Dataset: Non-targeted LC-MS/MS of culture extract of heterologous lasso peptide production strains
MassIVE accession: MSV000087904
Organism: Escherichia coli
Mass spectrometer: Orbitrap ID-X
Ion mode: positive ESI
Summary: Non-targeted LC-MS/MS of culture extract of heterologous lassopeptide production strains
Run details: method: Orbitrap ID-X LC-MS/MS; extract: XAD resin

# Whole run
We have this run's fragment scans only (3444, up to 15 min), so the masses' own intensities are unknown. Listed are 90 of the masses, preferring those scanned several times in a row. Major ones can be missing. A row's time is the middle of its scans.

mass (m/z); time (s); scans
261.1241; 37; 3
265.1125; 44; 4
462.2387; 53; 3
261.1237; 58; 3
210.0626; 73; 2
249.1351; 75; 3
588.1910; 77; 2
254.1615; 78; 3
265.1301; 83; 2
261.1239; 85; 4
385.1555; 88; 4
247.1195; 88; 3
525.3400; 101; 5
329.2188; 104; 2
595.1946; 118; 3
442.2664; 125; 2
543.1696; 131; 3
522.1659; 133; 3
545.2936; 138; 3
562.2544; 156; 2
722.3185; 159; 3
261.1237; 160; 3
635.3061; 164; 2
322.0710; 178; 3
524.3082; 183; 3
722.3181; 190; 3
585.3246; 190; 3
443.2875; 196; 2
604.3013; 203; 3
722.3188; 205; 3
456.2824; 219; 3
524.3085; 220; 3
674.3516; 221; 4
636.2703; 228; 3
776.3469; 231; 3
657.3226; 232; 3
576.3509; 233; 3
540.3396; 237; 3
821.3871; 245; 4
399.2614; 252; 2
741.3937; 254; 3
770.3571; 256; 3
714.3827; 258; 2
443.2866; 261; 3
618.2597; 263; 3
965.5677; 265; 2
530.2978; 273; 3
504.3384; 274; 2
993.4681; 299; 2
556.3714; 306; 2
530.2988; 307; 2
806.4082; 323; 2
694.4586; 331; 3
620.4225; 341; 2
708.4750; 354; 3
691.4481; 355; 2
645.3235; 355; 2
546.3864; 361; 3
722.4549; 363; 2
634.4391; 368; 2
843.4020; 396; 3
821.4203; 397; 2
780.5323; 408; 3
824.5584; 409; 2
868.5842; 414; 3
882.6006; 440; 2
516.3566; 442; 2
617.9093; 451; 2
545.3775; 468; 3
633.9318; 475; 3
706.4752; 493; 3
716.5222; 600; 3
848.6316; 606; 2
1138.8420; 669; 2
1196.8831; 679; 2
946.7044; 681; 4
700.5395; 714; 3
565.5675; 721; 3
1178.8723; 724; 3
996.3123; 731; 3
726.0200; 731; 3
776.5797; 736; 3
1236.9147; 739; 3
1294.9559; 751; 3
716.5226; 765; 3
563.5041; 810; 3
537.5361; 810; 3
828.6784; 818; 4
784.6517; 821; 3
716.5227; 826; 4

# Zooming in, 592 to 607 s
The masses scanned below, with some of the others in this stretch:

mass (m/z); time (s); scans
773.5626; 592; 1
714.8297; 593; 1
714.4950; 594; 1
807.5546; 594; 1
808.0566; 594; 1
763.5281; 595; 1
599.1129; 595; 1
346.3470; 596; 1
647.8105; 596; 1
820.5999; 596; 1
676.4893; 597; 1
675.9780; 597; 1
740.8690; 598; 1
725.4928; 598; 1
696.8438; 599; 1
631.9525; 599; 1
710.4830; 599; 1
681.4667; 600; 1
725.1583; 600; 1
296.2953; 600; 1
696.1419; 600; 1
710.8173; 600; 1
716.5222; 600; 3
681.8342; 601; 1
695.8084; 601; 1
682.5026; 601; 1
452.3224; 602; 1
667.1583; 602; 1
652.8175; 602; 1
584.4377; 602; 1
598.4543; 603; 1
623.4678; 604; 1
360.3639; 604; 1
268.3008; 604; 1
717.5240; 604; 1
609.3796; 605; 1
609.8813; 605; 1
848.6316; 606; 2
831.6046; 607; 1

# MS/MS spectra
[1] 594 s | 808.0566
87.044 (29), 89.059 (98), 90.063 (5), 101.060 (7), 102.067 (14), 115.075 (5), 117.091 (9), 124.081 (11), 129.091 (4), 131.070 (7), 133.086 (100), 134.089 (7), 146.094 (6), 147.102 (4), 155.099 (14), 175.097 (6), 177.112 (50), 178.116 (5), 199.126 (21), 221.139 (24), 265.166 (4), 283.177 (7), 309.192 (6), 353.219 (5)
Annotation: By mass alone: 131.070 C6H11O3+, 89.059 C4H9O2+, 87.044 C4H7O2+. Commonly read as 89.059 (polyethylene glycol unit), though other structures fit. No confident formula. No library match.

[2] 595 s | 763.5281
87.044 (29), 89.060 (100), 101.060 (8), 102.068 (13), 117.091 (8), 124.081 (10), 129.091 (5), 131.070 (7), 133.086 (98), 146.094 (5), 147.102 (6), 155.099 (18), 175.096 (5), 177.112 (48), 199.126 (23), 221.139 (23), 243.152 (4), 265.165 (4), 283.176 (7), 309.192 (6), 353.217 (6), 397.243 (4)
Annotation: By mass alone: 147.102 C7H15O3+, 131.070 C6H11O3+, 117.091 C6H13O2+, 101.060 C5H9O2+, 89.060 C4H9O2+, 87.044 C4H7O2+. Commonly read as 89.060 (polyethylene glycol unit), though other structures fit. No confident formula. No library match.

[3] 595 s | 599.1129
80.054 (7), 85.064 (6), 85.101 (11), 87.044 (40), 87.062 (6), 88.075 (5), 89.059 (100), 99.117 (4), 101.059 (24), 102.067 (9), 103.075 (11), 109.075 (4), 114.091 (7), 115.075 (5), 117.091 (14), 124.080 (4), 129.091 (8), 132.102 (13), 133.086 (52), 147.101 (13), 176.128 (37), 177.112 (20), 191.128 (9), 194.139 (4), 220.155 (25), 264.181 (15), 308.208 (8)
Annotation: By mass alone: 129.091 C7H13O2+, 89.059 C4H9O2+, 87.044 C4H7O2+, 85.101 C6H13+. Commonly read as 89.059 (polyethylene glycol unit), though other structures fit. No confident formula. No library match.

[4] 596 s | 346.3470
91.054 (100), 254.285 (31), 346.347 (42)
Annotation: The ion is C24H44N+. Class: Benzene and substituted derivatives.
Structure candidates, most likely first:
benzyl-dimethyl-pentadecylazanium, CCCCCCCCCCCCCCC[N+](C)(C)Cc1ccccc1 as [M]+ 0.39
N-benzylheptadecan-1-amine, CCCCCCCCCCCCCCCCCNCc1ccccc1 as [M+H]+ 0.10
N-benzyl-N-methylhexadecan-1-amine, CCCCCCCCCCCCCCCCN(C)Cc1ccccc1 as [M+H]+ 0.03
other 0.48
Assigned peaks:
346.347: C24H44N+ (precursor)
254.285: C17H36N+ (C7H8 lost)
91.054: C7H7+

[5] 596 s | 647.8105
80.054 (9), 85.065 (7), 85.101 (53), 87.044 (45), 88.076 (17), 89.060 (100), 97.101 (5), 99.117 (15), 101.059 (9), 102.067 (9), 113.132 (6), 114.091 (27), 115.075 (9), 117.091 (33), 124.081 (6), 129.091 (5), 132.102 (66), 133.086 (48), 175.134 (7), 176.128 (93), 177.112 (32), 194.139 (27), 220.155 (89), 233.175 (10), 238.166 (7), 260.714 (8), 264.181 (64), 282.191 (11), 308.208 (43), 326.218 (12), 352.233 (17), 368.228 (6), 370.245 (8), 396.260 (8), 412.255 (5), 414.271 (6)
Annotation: By mass alone: 132.102 C6H14NO2+, 129.091 C7H13O2+, 117.091 C6H13O2+, 114.091 C6H12NO+, 113.132 C8H17+, 99.117 C7H15+, 97.101 C7H13+, 89.060 C4H9O2+, 88.076 C4H10NO+, 87.044 C4H7O2+, 85.101 C6H13+, 85.065 C5H9O+. Commonly read as 89.060 (polyethylene glycol unit), though other structures fit. No confident formula. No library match.

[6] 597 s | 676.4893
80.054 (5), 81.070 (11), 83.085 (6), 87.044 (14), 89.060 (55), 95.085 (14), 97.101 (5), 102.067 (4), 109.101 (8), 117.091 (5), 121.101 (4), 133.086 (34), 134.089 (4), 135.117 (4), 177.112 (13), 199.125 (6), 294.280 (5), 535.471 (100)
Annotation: Ion formula probably C32H70NO13+.
Assigned peaks:
294.280: C19H36NO+
177.112: C8H17O4+
135.117: C10H15+
121.101: C9H13+
117.091: C6H13O2+
109.101: C8H13+
97.101: C7H13+
95.085: C7H11+
89.060: C4H9O2+
87.044: C4H7O2+
83.085: C6H11+
81.070: C6H9+

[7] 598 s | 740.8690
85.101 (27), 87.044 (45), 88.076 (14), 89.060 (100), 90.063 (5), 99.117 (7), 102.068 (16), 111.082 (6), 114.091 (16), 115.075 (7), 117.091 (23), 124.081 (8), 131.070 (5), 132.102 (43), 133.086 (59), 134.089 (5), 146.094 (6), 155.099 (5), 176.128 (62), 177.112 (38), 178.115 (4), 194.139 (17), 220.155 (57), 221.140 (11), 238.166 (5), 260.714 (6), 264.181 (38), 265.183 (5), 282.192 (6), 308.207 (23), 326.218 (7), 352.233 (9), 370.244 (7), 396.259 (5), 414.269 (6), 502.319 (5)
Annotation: By mass alone: 132.102 C6H14NO2+, 131.070 C6H11O3+, 117.091 C6H13O2+, 115.075 C6H11O2+, 114.091 C6H12NO+, 99.117 C7H15+, 89.060 C4H9O2+, 88.076 C4H10NO+, 87.044 C4H7O2+, 85.101 C6H13+. Commonly read as 89.060 (polyethylene glycol unit), though other structures fit. No confident formula. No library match.

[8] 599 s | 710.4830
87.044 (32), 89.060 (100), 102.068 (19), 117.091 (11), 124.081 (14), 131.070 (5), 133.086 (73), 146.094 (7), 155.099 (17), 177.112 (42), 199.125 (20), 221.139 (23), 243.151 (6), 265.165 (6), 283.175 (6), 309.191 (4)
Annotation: By mass alone: 131.070 C6H11O3+, 117.091 C6H13O2+, 89.060 C4H9O2+, 87.044 C4H7O2+. Commonly read as 89.060 (polyethylene glycol unit), though other structures fit. No confident formula. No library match.

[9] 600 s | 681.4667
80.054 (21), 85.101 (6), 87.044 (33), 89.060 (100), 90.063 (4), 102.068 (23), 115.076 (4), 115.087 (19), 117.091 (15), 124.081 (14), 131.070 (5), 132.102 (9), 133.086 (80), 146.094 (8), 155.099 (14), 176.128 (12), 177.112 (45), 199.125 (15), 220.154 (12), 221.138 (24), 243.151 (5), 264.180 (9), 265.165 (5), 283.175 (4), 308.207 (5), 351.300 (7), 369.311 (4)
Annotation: By mass alone: 132.102 C6H14NO2+, 117.091 C6H13O2+, 115.087 C5H11N2O+, 89.060 C4H9O2+, 87.044 C4H7O2+, 85.101 C6H13+. Commonly read as 89.060 (polyethylene glycol unit), though other structures fit. No confident formula. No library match.

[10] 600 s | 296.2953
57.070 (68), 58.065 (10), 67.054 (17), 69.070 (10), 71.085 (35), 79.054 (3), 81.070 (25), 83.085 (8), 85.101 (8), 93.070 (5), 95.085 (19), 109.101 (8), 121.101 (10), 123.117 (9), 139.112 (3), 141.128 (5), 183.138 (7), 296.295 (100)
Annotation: The ion is C19H38NO+.
Assigned peaks:
296.295: C19H38NO+ (precursor)
141.128: C9H17O+
139.112: C9H15O+
123.117: C9H15+
121.101: C9H13+
109.101: C8H13+
95.085: C7H11+
93.070: C7H9+
85.101: C6H13+
83.085: C6H11+
81.070: C6H9+
79.054: C6H7+
71.085: C5H11+
69.070: C5H9+
67.054: C5H7+
58.065: C3H8N+
57.070: C4H9+

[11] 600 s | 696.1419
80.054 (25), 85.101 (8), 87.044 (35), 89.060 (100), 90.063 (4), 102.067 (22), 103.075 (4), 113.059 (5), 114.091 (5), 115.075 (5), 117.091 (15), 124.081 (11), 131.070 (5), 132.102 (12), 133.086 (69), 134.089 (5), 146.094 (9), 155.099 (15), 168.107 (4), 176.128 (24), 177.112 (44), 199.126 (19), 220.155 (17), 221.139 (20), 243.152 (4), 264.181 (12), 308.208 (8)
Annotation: By mass alone: 132.102 C6H14NO2+, 117.091 C6H13O2+, 89.060 C4H9O2+, 87.044 C4H7O2+, 85.101 C6H13+. Commonly read as 89.060 (polyethylene glycol unit), though other structures fit. No confident formula. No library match.

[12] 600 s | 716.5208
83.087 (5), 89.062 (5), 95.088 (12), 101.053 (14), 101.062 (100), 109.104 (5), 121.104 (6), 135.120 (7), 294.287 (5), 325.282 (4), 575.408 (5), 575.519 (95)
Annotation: Ion formula probably C39H75NO8P+. A better scan would help confirm this. Some main peaks are unassigned, so the spectrum may be mixed.

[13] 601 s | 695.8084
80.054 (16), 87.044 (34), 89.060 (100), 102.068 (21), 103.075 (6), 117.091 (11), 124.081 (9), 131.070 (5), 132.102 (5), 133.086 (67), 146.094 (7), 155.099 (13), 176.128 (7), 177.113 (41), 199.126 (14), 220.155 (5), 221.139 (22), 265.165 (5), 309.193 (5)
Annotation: By mass alone: 132.102 C6H14NO2+, 131.070 C6H11O3+, 117.091 C6H13O2+, 103.075 C5H11O2+, 89.060 C4H9O2+, 87.044 C4H7O2+. Commonly read as 89.060 (polyethylene glycol unit), though other structures fit. No confident formula. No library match.

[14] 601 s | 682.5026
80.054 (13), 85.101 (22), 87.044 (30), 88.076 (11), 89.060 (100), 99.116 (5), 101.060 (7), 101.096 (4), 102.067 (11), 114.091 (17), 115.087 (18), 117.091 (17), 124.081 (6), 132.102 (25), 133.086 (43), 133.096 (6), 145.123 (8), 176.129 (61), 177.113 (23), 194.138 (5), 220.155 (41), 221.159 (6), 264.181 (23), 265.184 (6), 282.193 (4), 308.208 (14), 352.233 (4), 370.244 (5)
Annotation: By mass alone: 145.123 C8H17O2+, 132.102 C6H14NO2+, 117.091 C6H13O2+, 115.087 C5H11N2O+, 114.091 C6H12NO+, 101.060 C5H9O2+, 99.116 C7H15+, 89.060 C4H9O2+, 88.076 C4H10NO+, 87.044 C4H7O2+, 85.101 C6H13+. Commonly read as 89.060 (polyethylene glycol unit), though other structures fit. No confident formula. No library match.

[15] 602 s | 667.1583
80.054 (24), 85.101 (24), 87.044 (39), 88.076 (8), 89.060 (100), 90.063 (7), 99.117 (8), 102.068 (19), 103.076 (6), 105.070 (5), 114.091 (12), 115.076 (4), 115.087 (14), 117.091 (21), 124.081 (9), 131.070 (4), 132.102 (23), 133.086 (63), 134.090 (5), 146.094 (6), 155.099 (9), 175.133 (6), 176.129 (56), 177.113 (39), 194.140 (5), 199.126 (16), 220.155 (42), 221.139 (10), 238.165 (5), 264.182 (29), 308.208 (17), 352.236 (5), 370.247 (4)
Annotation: By mass alone: 132.102 C6H14NO2+, 117.091 C6H13O2+, 115.087 C5H11N2O+, 114.091 C6H12NO+, 103.076 C5H11O2+, 99.117 C7H15+, 89.060 C4H9O2+, 88.076 C4H10NO+, 87.044 C4H7O2+, 85.101 C6H13+. Commonly read as 89.060 (polyethylene glycol unit), though other structures fit. No confident formula. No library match.

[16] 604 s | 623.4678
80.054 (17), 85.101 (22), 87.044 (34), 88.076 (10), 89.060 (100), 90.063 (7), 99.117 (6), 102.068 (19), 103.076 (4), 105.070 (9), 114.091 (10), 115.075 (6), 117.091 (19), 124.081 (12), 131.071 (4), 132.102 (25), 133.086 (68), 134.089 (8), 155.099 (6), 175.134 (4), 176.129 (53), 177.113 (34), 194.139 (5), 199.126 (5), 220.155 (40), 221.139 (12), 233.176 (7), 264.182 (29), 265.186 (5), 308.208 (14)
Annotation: By mass alone: 132.102 C6H14NO2+, 117.091 C6H13O2+, 115.075 C6H11O2+, 114.091 C6H12NO+, 105.070 C8H9+, 99.117 C7H15+, 89.060 C4H9O2+, 88.076 C4H10NO+, 87.044 C4H7O2+, 85.101 C6H13+. Commonly read as 89.060 (polyethylene glycol unit), though other structures fit. No confident formula. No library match.

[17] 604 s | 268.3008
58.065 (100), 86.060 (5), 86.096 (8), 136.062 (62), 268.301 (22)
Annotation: The ion is C18H38N+. May be an in-source fragment.
Assigned peaks:
268.301: C18H38N+ (precursor)
86.096: C5H12N+
58.065: C3H8N+

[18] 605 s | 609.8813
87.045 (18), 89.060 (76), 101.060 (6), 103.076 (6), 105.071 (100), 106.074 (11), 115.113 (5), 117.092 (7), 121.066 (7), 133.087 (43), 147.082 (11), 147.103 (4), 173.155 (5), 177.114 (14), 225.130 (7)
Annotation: By mass alone: 117.092 C6H13O2+, 105.071 C8H9+, 103.076 C5H11O2+, 101.060 C5H9O2+, 89.060 C4H9O2+, 87.045 C4H7O2+. Commonly read as 89.060 (polyethylene glycol unit), though other structures fit. No confident formula. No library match.

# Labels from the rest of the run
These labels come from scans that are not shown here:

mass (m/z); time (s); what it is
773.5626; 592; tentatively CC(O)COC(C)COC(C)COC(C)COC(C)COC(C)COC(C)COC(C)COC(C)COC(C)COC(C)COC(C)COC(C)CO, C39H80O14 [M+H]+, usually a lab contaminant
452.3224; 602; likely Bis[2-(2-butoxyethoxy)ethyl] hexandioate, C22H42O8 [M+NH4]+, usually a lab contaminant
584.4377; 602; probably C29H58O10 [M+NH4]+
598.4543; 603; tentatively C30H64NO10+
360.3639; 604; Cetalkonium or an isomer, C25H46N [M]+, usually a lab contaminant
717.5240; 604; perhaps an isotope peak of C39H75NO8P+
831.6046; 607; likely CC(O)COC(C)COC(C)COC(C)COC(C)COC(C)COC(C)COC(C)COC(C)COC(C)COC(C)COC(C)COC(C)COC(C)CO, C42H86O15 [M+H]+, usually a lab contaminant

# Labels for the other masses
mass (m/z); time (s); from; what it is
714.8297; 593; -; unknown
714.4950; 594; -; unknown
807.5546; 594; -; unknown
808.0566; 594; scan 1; unknown
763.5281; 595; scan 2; unknown
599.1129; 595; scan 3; unknown
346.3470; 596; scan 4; C24H44N+
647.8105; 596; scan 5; unknown
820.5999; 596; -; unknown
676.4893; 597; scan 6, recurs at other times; tentatively C32H70NO13+ (perhaps background, or a peak's tail)
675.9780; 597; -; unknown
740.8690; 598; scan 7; unknown
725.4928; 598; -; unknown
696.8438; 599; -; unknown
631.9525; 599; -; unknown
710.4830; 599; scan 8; unknown
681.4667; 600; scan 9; unknown
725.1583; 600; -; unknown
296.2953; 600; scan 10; C19H38NO+
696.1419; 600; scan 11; unknown
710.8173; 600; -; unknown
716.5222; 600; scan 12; tentatively C39H75NO8P+ (the spectrum may be mixed)
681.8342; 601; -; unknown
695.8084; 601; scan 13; unknown
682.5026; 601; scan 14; unknown
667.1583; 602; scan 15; unknown
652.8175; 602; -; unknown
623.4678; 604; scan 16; unknown
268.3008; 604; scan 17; C18H38N+
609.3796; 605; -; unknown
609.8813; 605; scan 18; unknown
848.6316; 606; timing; probably [M+NH4]+ of the molecule that gives 831.6046 (C42H86O15), usually a lab contaminant

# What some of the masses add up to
- At 607 s, 2 masses probably come from one molecule, likely CC(O)COC(C)COC(C)COC(C)COC(C)COC(C)COC(C)COC(C)COC(C)COC(C)COC(C)COC(C)COC(C)COC(C)CO (C42H86O15), usually a lab contaminant: 831.6046 [M+H]+ and 848.6316 [M+NH4]+.